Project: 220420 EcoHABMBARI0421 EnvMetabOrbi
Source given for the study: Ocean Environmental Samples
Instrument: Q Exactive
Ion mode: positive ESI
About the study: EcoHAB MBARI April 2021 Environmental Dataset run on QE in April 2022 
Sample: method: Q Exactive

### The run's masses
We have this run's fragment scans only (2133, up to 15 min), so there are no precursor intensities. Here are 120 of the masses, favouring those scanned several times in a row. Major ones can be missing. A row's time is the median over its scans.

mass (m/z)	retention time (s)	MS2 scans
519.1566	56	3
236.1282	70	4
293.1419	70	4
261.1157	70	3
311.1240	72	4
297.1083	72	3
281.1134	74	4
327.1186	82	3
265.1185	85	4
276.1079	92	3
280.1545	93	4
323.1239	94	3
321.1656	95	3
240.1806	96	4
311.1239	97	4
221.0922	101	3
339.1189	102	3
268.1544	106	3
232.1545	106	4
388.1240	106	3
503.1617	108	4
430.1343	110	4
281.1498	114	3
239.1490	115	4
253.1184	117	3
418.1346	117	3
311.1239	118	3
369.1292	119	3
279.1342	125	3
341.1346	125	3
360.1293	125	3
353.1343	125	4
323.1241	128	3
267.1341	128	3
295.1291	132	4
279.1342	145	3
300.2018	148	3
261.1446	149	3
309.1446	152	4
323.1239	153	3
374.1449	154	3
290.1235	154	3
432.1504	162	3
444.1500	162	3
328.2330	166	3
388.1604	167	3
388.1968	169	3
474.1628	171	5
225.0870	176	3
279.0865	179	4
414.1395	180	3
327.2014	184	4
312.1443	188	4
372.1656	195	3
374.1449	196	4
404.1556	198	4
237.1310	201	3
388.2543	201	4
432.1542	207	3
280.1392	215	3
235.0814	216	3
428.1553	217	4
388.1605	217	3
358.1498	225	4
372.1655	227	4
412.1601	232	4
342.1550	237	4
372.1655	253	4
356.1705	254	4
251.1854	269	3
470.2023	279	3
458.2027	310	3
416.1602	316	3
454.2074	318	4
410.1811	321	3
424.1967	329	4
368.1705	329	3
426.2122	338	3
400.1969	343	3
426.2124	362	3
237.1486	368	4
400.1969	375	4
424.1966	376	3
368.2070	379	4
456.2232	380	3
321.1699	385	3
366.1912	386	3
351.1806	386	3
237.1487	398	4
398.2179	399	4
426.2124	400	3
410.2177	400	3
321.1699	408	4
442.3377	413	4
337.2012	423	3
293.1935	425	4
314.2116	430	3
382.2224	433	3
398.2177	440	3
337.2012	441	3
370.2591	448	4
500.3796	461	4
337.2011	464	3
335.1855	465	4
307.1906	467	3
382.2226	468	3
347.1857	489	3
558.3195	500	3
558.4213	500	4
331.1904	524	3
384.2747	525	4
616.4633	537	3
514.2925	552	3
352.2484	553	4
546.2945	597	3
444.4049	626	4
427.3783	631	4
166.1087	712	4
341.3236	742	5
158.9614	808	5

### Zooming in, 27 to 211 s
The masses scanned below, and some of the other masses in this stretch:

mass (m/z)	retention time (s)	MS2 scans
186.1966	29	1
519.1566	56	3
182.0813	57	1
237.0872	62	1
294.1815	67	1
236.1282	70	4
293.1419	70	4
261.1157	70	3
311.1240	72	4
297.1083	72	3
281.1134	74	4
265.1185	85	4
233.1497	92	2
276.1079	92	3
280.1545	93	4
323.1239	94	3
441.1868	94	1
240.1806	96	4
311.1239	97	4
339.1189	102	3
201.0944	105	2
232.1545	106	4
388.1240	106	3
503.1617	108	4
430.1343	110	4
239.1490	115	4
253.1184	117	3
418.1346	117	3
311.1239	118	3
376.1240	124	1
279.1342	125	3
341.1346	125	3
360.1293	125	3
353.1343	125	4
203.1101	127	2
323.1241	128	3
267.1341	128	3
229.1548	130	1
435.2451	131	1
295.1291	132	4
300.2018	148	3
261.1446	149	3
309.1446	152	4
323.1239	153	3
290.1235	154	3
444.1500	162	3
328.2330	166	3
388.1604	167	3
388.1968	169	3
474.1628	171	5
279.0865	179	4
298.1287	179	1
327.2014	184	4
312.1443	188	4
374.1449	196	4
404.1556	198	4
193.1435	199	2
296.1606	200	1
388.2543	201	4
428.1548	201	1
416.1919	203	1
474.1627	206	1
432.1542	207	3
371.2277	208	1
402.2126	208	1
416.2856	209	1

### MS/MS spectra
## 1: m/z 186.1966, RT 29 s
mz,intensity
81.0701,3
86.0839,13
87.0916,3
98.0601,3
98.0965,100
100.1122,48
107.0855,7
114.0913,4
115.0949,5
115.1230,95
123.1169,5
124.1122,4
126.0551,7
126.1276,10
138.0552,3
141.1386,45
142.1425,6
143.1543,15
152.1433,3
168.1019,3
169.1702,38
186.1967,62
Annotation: Likely formula C10H23N3 ([M+H]+, ion C10H24N3+).
Assigned peaks: m/z 98.0965 C6H12N+ loss of C4H12N2 | m/z 100.1122 C6H14N+ loss of C4H10N2 | m/z 115.1230 C6H15N2+ loss of C4H9N | m/z 126.1276 C8H16N+ loss of C2H8N2 | m/z 141.1386 C8H17N2+ loss of C2H7N | m/z 143.1543 C8H19N2+ loss of C2H5N | m/z 169.1702 C10H21N2+ loss of NH3 | m/z 186.1967 C10H24N3+ precursor

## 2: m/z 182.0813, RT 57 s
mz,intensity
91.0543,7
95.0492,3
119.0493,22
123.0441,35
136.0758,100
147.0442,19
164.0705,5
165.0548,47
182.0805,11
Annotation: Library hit: Tyrosine; C9H11NO3; [M+H]+; NC(Cc1ccc(O)cc1)C(=O)O.
Assigned peaks: m/z 91.0543 C7H7+ loss of C2H5NO3 | m/z 95.0492 C6H7O+ loss of C3H5NO2 | m/z 119.0493 C8H7O+ loss of CH5NO2 | m/z 123.0441 C7H7O2+ loss of C2H5NO | m/z 136.0758 C8H10NO+ loss of CH2O2 | m/z 147.0442 C9H7O2+ loss of H2O + NH3 | m/z 165.0548 C9H9O3+ loss of NH3 | m/z 182.0805 C9H12NO3+ precursor

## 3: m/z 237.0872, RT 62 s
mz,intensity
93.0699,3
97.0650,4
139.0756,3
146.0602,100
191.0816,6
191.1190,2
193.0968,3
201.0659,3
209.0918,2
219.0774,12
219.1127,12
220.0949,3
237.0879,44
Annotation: Composition C11H13N2O4+; not identified further.
Chance of each structure for C11H12N2O4 [M+H]+: 3-(3-hydroxy-2-oxo-2,3-dihydro-1H-indol-3-yl)-alanine, NC(CC1(O)C(=O)Nc2ccccc21)C(=O)O: 0.34 | O=C(O)C(Cc1c[nH]c2ccc(O)cc12)NO: 0.06 | Formylkynurenine, NC(CC(=O)c1ccccc1NC=O)C(=O)O: 0.04 | not listed: 0.56
Assigned peaks: m/z 97.0650 C6H9O+ | m/z 146.0602 C9H8NO+ loss of C2H5NO3 | m/z 191.0816 C10H11N2O2+ loss of CH2O2 | m/z 219.0774 C11H11N2O3+ loss of H2O | m/z 237.0879 C11H13N2O4+ precursor

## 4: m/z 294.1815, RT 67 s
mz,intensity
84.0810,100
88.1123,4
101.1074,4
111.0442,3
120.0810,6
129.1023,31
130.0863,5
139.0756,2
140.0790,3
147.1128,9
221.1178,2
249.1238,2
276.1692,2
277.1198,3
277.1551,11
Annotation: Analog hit: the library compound | NCCCCC(NC(=O)Cc1ccccc1)C(=O)O | [M+H]+ | delta +29.0265 | +CH3N. Formula C15H23N3O3, [M+H]+. Treat the relationship as a lead only.
Assigned peaks: m/z 84.0810 C5H10N+ | m/z 101.1074 C5H13N2+ | m/z 120.0810 C8H10N+ | m/z 129.1023 C6H13N2O+ | m/z 130.0863 C6H12NO2+ | m/z 147.1128 C6H15N2O2+ | m/z 277.1551 C15H21N2O3+ loss of NH3

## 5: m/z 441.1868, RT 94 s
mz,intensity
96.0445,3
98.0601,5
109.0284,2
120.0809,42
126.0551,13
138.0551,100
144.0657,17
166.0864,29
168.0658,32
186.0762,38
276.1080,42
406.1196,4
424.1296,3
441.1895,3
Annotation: Likely formula C20H28N2O9 ([M+H]+, ion C20H29N2O9+).
Assigned peaks: m/z 98.0601 C5H8NO+ | m/z 120.0809 C8H10N+ | m/z 126.0551 C6H8NO2+ | m/z 138.0551 C7H8NO2+ | m/z 144.0657 C6H10NO3+ | m/z 166.0864 C9H12NO2+ | m/z 168.0658 C8H10NO3+ | m/z 186.0762 C8H12NO4+ | m/z 276.1080 C11H18NO7+ | m/z 441.1895 C20H29N2O9+ precursor

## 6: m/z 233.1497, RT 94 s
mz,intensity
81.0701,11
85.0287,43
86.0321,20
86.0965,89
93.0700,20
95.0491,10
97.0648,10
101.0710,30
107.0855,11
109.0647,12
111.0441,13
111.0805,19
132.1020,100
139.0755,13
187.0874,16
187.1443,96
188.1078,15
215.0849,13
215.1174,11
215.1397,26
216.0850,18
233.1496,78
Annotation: Likely formula C10H20N2O4 ([M+H]+, ion C10H21N2O4+). Likely class: Carboxylic acids and derivatives.
Assigned peaks: m/z 81.0701 C6H9+ | m/z 85.0287 C4H5O2+ | m/z 86.0965 C5H12N+ | m/z 93.0700 C7H9+ | m/z 95.0491 C6H7O+ | m/z 97.0648 C6H9O+ | m/z 101.0710 C4H9N2O+ | m/z 107.0855 C8H11+ | m/z 109.0647 C7H9O+ | m/z 111.0441 C6H7O2+ | m/z 111.0805 C7H11O+ | m/z 132.1020 C6H14NO2+ | m/z 139.0755 C8H11O2+ | m/z 187.1443 C9H19N2O2+ loss of CH2O2 | m/z 215.1397 C10H19N2O3+ loss of H2O | m/z 233.1496 C10H21N2O4+ precursor

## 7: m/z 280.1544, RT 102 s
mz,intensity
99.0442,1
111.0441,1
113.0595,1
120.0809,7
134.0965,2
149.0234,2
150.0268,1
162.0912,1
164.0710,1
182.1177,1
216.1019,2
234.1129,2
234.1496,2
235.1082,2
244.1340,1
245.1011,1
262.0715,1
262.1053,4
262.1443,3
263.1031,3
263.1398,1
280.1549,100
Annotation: Composition C15H22NO4+; not identified further.
Assigned peaks: m/z 99.0442 C5H7O2+ | m/z 111.0441 C6H7O2+ | m/z 113.0595 C6H9O2+ | m/z 120.0809 C8H10N+ | m/z 134.0965 C9H12N+ | m/z 149.0234 C8H5O3+ | m/z 162.0912 C10H12NO+ | m/z 164.0710 C9H10NO2+ | m/z 182.1177 C10H16NO2+ loss of C5H6O2 | m/z 216.1019 C13H14NO2+ | m/z 234.1129 C13H16NO3+ loss of C2H6O | m/z 234.1496 C14H20NO2+ loss of CH2O2 | m/z 244.1340 C15H18NO2+ loss of 2 H2O | m/z 262.1443 C15H20NO3+ loss of H2O | m/z 280.1549 C15H22NO4+ precursor

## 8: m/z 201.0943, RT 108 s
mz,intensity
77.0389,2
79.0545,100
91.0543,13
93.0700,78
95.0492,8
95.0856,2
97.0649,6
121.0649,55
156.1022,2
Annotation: Composition C10H17O2S+; not identified further.
Assigned peaks: m/z 79.0545 C6H7+ | m/z 91.0543 C7H7+ | m/z 93.0700 C7H9+ | m/z 95.0492 C6H7O+ | m/z 97.0649 C6H9O+ | m/z 121.0649 C8H9O+

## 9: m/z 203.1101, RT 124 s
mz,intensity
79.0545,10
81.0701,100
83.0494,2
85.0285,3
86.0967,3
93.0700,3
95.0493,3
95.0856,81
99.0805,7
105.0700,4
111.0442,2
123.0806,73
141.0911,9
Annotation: Composition C10H19O2S+; not identified further.
Assigned peaks: m/z 79.0545 C6H7+ | m/z 81.0701 C6H9+ | m/z 95.0856 C7H11+ | m/z 99.0805 C6H11O+ | m/z 105.0700 C8H9+ | m/z 123.0806 C8H11O+ | m/z 141.0911 C8H13O2+ loss of C2H6S

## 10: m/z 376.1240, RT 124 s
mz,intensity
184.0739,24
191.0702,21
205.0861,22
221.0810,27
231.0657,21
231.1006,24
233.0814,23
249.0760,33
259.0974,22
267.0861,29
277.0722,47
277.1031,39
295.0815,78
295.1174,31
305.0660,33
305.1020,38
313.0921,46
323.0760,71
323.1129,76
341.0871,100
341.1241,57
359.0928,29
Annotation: Composition C15H22NO10+; not identified further.
Assigned peaks: m/z 191.0702 C11H11O3+ | m/z 205.0861 C12H13O3+ | m/z 221.0810 C12H13O4+ | m/z 231.0657 C13H11O4+ | m/z 233.0814 C13H13O4+ | m/z 249.0760 C13H13O5+ | m/z 267.0861 C13H15O6+ | m/z 295.0815 C14H15O7+ | m/z 305.0660 C15H13O7+ | m/z 313.0921 C14H17O8+ loss of CH5NO2 | m/z 323.0760 C15H15O8+ loss of 2 H2O + NH3 | m/z 341.0871 C15H17O9+ loss of H2O + NH3

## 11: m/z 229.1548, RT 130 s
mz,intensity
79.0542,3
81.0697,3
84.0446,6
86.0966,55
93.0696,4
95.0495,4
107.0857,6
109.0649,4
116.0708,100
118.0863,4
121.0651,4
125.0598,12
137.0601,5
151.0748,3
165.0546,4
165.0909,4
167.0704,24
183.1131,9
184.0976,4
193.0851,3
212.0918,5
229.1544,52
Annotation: Likely formula C11H20N2O3 ([M+H]+, ion C11H21N2O3+). Likely class: Carboxylic acids and derivatives.
Chance of each structure for C11H20N2O3 [M+H]+: Leucylproline, CC(C)CC(N)C(=O)N1CCCC1C(=O)O: 0.07 | H-Ile-Pro-OH, CCC(C)C(N)C(=O)N1CCCC1C(=O)O: 0.04 | not listed: 0.89
Assigned peaks: m/z 84.0446 C4H6NO+ | m/z 86.0966 C5H12N+ | m/z 95.0495 C6H7O+ | m/z 107.0857 C8H11+ | m/z 109.0649 C7H9O+ | m/z 116.0708 C5H10NO2+ | m/z 118.0863 C5H12NO2+ | m/z 121.0651 C8H9O+ | m/z 125.0598 C7H9O2+ | m/z 137.0601 C8H9O2+ | m/z 165.0909 C10H13O2+ | m/z 183.1131 C9H15N2O2+ loss of C2H6O | m/z 184.0976 C9H14NO3+ loss of C2H7N | m/z 229.1544 C11H21N2O3+ precursor

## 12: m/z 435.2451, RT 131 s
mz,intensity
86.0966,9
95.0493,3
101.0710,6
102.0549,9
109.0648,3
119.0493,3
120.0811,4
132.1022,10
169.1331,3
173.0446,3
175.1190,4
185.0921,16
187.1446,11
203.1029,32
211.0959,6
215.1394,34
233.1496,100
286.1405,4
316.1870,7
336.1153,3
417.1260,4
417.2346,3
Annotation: Likely formula C18H34N4O8 ([M+H]+, ion C18H35N4O8+).
Assigned peaks: m/z 86.0966 C5H12N+ | m/z 101.0710 C4H9N2O+ | m/z 102.0549 C4H8NO2+ | m/z 120.0811 C8H10N+ | m/z 132.1022 C6H14NO2+ | m/z 175.1190 C6H15N4O2+ | m/z 185.0921 C8H13N2O3+ | m/z 187.1446 C9H19N2O2+ | m/z 203.1029 C8H15N2O4+ | m/z 211.0959 C11H15O4+ | m/z 215.1394 C10H19N2O3+ | m/z 233.1496 C10H21N2O4+ | m/z 286.1405 C12H20N3O5+ | m/z 316.1870 C14H26N3O5+

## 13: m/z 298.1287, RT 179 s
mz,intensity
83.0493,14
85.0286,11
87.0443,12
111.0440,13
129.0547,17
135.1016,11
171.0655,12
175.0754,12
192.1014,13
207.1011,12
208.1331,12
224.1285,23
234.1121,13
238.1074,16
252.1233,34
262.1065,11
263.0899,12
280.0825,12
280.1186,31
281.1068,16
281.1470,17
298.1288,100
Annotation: Composition C14H20NO6+; not identified further.
Assigned peaks: m/z 83.0493 C5H7O+ | m/z 85.0286 C4H5O2+ | m/z 87.0443 C4H7O2+ | m/z 111.0440 C6H7O2+ | m/z 129.0547 C6H9O3+ | m/z 135.1016 C6H15O3+ | m/z 171.0655 C8H11O4+ | m/z 175.0754 C11H11O2+ | m/z 192.1014 C11H14NO2+ | m/z 207.1011 C12H15O3+ loss of C2H5NO3 | m/z 208.1331 C12H18NO2+ loss of C2H2O4 | m/z 224.1285 C12H18NO3+ loss of C2H2O3 | m/z 234.1121 C13H16NO3+ loss of CH2O2 + H2O | m/z 238.1074 C12H16NO4+ loss of C2H4O2 | m/z 252.1233 C13H18NO4+ loss of CH2O2 | m/z 280.1186 C14H18NO5+ loss of H2O | m/z 298.1288 C14H20NO6+ precursor

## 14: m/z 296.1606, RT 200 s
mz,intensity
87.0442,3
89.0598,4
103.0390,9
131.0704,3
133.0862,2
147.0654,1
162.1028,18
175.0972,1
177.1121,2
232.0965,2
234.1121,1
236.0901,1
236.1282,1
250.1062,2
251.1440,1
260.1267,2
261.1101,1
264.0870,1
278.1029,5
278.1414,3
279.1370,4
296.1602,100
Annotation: Ion formula probably C14H22N3O4+. This ion alone may not settle the call.
Assigned peaks: m/z 87.0442 C4H7O2+ | m/z 103.0390 C4H7O3+ | m/z 131.0704 C6H11O3+ | m/z 147.0654 C6H11O4+ | m/z 162.1028 C9H12N3+ | m/z 175.0972 C8H15O4+ | m/z 232.0965 C13H14NO3+ | m/z 234.1121 C13H16NO3+ loss of CH6N2O | m/z 236.1282 C13H18NO3+ loss of CH4N2O | m/z 296.1602 C14H22N3O4+ precursor

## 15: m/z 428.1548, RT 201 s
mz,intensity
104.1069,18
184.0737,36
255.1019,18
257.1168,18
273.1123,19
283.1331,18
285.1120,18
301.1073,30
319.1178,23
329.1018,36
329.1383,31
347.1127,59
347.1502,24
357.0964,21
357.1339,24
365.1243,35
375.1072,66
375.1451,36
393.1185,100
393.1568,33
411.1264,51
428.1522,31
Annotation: Candidate ion formulas, none certain: C19H26NO10+, score 0.70. If C19H26NO10+: assigned ions: 393.1185 C19H21O9+, 375.1072 C19H19O8+, 365.1243 C18H21O8+, 357.0964 C19H17O7+, 347.1127 C18H19O7+, 329.1018 C18H17O6+, 319.1178 C17H19O6+, 301.1073 C17H17O5+, 285.1120 C17H17O4+, 283.1331 C18H19O3+, 273.1123 C16H17O4+, 257.1168 C16H17O3+, 255.1019 C16H15O3+. Mass differences fit H2O + NH3 to 393.1185.

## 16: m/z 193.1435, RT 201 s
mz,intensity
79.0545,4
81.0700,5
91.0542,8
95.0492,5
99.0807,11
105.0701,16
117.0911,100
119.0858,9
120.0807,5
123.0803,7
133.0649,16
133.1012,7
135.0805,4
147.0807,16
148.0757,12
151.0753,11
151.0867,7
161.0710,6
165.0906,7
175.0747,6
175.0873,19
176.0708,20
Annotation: Likely formula C9H20O4 ([M+H]+, ion C9H21O4+).
Assigned peaks: m/z 79.0545 C6H7+ | m/z 81.0700 C6H9+ | m/z 91.0542 C7H7+ | m/z 95.0492 C6H7O+ | m/z 99.0807 C6H11O+ | m/z 105.0701 C8H9+ | m/z 117.0911 C6H13O2+ loss of C3H8O2 | m/z 123.0803 C8H11O+

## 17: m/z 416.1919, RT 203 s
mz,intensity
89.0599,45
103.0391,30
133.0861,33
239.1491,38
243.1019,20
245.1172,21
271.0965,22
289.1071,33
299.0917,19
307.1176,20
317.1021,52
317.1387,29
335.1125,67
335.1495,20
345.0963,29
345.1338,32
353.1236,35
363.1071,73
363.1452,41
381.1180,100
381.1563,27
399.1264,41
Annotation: Likely formula C19H26O9 ([M+NH4]+, ion C19H30NO9+).
Assigned peaks: m/z 89.0599 C4H9O2+ | m/z 103.0391 C4H7O3+ | m/z 133.0861 C6H13O3+ | m/z 239.1491 C10H23O6+ | m/z 271.0965 C16H15O4+ | m/z 289.1071 C16H17O5+ | m/z 299.0917 C17H15O5+ | m/z 307.1176 C16H19O6+ | m/z 317.1021 C17H17O6+ | m/z 317.1387 C18H21O5+ | m/z 335.1125 C17H19O7+ | m/z 335.1495 C18H23O6+ | m/z 345.1338 C19H21O6+ | m/z 353.1236 C17H21O8+

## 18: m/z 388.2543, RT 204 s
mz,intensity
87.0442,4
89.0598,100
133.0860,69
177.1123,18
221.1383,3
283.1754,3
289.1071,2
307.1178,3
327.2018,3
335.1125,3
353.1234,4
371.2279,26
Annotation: Tentatively Octaethylene glycol, OCCOCCOCCOCCOCCOCCOCCOCCO (C16H34O9, [M+NH4]+).
Chance of each structure for C16H34O9 [M+NH4]+: Octaethylene glycol, OCCOCCOCCOCCOCCOCCOCCOCCO: 0.60 | not listed: 0.40
Assigned peaks: m/z 89.0598 C4H9O2+ | m/z 133.0860 C6H13O3+ | m/z 177.1123 C8H17O4+ | m/z 371.2279 C16H35O9+ loss of NH3

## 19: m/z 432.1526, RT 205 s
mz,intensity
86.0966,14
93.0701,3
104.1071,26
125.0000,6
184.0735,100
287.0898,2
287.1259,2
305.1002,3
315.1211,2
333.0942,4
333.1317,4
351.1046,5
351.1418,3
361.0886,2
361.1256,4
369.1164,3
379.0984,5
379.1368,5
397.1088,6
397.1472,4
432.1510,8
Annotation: Fragments with one fitting formula: 104.1071 C5H14NO+, 86.0966 C5H12N+.

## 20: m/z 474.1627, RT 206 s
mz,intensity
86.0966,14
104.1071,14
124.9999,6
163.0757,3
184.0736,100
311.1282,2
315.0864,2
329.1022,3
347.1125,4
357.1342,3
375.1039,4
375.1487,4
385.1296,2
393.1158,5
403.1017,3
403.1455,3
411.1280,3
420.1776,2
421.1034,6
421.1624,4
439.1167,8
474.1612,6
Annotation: Fragments with one fitting formula: 104.1071 C5H14NO+, 86.0966 C5H12N+.

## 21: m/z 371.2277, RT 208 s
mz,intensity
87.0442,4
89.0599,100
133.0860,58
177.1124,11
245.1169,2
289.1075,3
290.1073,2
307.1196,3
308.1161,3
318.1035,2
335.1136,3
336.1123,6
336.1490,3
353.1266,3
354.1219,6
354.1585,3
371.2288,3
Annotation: Tentatively Octaethylene glycol, OCCOCCOCCOCCOCCOCCOCCOCCO (C16H34O9, [M+H]+).
Chance of each structure for C16H34O9 [M+H]+: Octaethylene glycol, OCCOCCOCCOCCOCCOCCOCCOCCO: 0.65 | not listed: 0.35
Assigned peaks: m/z 89.0599 C4H9O2+ | m/z 133.0860 C6H13O3+ | m/z 177.1124 C8H17O4+ | m/z 371.2288 C16H35O9+ precursor

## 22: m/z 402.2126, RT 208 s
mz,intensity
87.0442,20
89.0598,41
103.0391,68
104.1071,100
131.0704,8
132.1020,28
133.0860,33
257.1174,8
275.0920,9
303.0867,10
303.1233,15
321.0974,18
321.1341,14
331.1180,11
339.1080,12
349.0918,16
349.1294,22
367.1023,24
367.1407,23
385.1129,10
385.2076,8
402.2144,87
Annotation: Ion formula probably C19H32NO8+. The call may need more than this one scan.
Assigned peaks: m/z 87.0442 C4H7O2+ | m/z 89.0598 C4H9O2+ | m/z 103.0391 C4H7O3+ | m/z 131.0704 C6H11O3+ | m/z 133.0860 C6H13O3+ | m/z 257.1174 C16H17O3+ | m/z 303.1233 C17H19O5+ | m/z 321.1341 C17H21O6+ | m/z 402.2144 C19H32NO8+ precursor

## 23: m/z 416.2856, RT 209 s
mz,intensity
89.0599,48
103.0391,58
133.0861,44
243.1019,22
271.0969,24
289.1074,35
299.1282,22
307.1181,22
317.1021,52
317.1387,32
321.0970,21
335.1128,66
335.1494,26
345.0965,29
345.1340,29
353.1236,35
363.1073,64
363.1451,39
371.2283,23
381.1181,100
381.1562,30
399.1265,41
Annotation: Likely formula C18H38O9 ([M+NH4]+, ion C18H42NO9+). Some main peaks are unassigned, so the spectrum may be mixed.

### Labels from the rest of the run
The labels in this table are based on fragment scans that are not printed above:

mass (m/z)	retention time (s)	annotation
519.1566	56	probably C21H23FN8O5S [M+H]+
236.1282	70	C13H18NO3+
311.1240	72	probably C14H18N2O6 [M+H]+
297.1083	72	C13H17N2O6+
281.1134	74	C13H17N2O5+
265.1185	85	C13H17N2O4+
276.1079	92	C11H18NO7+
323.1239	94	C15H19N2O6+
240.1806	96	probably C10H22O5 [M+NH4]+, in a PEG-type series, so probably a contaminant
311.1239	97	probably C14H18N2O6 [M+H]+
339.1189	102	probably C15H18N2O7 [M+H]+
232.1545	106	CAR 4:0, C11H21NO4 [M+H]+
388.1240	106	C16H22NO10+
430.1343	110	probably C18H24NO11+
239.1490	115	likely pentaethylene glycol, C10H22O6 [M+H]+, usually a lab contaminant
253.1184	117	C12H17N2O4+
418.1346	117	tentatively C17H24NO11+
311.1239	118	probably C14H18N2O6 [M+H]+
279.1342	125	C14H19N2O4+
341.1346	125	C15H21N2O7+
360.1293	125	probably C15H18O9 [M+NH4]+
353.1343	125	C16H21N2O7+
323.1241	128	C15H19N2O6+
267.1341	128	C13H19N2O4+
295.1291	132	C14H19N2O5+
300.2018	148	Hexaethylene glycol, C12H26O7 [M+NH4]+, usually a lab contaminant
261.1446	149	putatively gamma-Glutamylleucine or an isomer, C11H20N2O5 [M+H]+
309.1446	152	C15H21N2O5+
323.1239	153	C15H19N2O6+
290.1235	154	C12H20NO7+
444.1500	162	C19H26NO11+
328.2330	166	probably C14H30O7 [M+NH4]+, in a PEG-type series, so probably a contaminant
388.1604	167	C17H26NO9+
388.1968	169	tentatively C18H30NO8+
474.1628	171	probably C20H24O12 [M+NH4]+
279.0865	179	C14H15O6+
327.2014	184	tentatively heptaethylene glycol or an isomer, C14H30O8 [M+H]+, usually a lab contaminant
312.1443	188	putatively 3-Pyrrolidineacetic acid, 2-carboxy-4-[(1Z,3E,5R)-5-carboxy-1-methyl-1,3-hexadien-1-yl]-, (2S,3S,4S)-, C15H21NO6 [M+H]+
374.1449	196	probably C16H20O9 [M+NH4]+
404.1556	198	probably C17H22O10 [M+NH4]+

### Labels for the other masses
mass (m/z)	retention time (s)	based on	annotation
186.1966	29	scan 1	probably C10H23N3 [M+H]+
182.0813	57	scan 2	putatively Tyrosine, C9H11NO3 [M+H]+
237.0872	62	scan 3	C11H13N2O4+
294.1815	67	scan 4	probably C15H23N3O3 [M+H]+
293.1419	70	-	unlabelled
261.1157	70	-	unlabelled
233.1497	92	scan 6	probably C10H20N2O4 [M+H]+
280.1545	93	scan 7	C15H22NO4+
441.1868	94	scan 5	probably C20H28N2O9 [M+H]+
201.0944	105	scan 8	C10H17O2S+
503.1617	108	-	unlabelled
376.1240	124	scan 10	C15H22NO10+
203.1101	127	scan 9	C10H19O2S+
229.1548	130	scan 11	probably C11H20N2O3 [M+H]+
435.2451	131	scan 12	probably C18H34N4O8 [M+H]+
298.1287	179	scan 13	C14H20NO6+
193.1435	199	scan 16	probably C9H20O4 [M+H]+
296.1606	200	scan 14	tentatively C14H22N3O4+
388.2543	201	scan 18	tentatively Octaethylene glycol, C16H34O9 [M+NH4]+, usually a lab contaminant
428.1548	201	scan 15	unlabelled
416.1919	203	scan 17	probably C19H26O9 [M+NH4]+
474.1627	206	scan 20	unlabelled
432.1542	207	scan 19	unlabelled
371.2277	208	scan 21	tentatively Octaethylene glycol, C16H34O9 [M+H]+, usually a lab contaminant
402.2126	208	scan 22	tentatively C19H32NO8+
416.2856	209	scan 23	probably C18H38O9 [M+NH4]+ (the spectrum may be mixed), in a PEG-type series, so probably a contaminant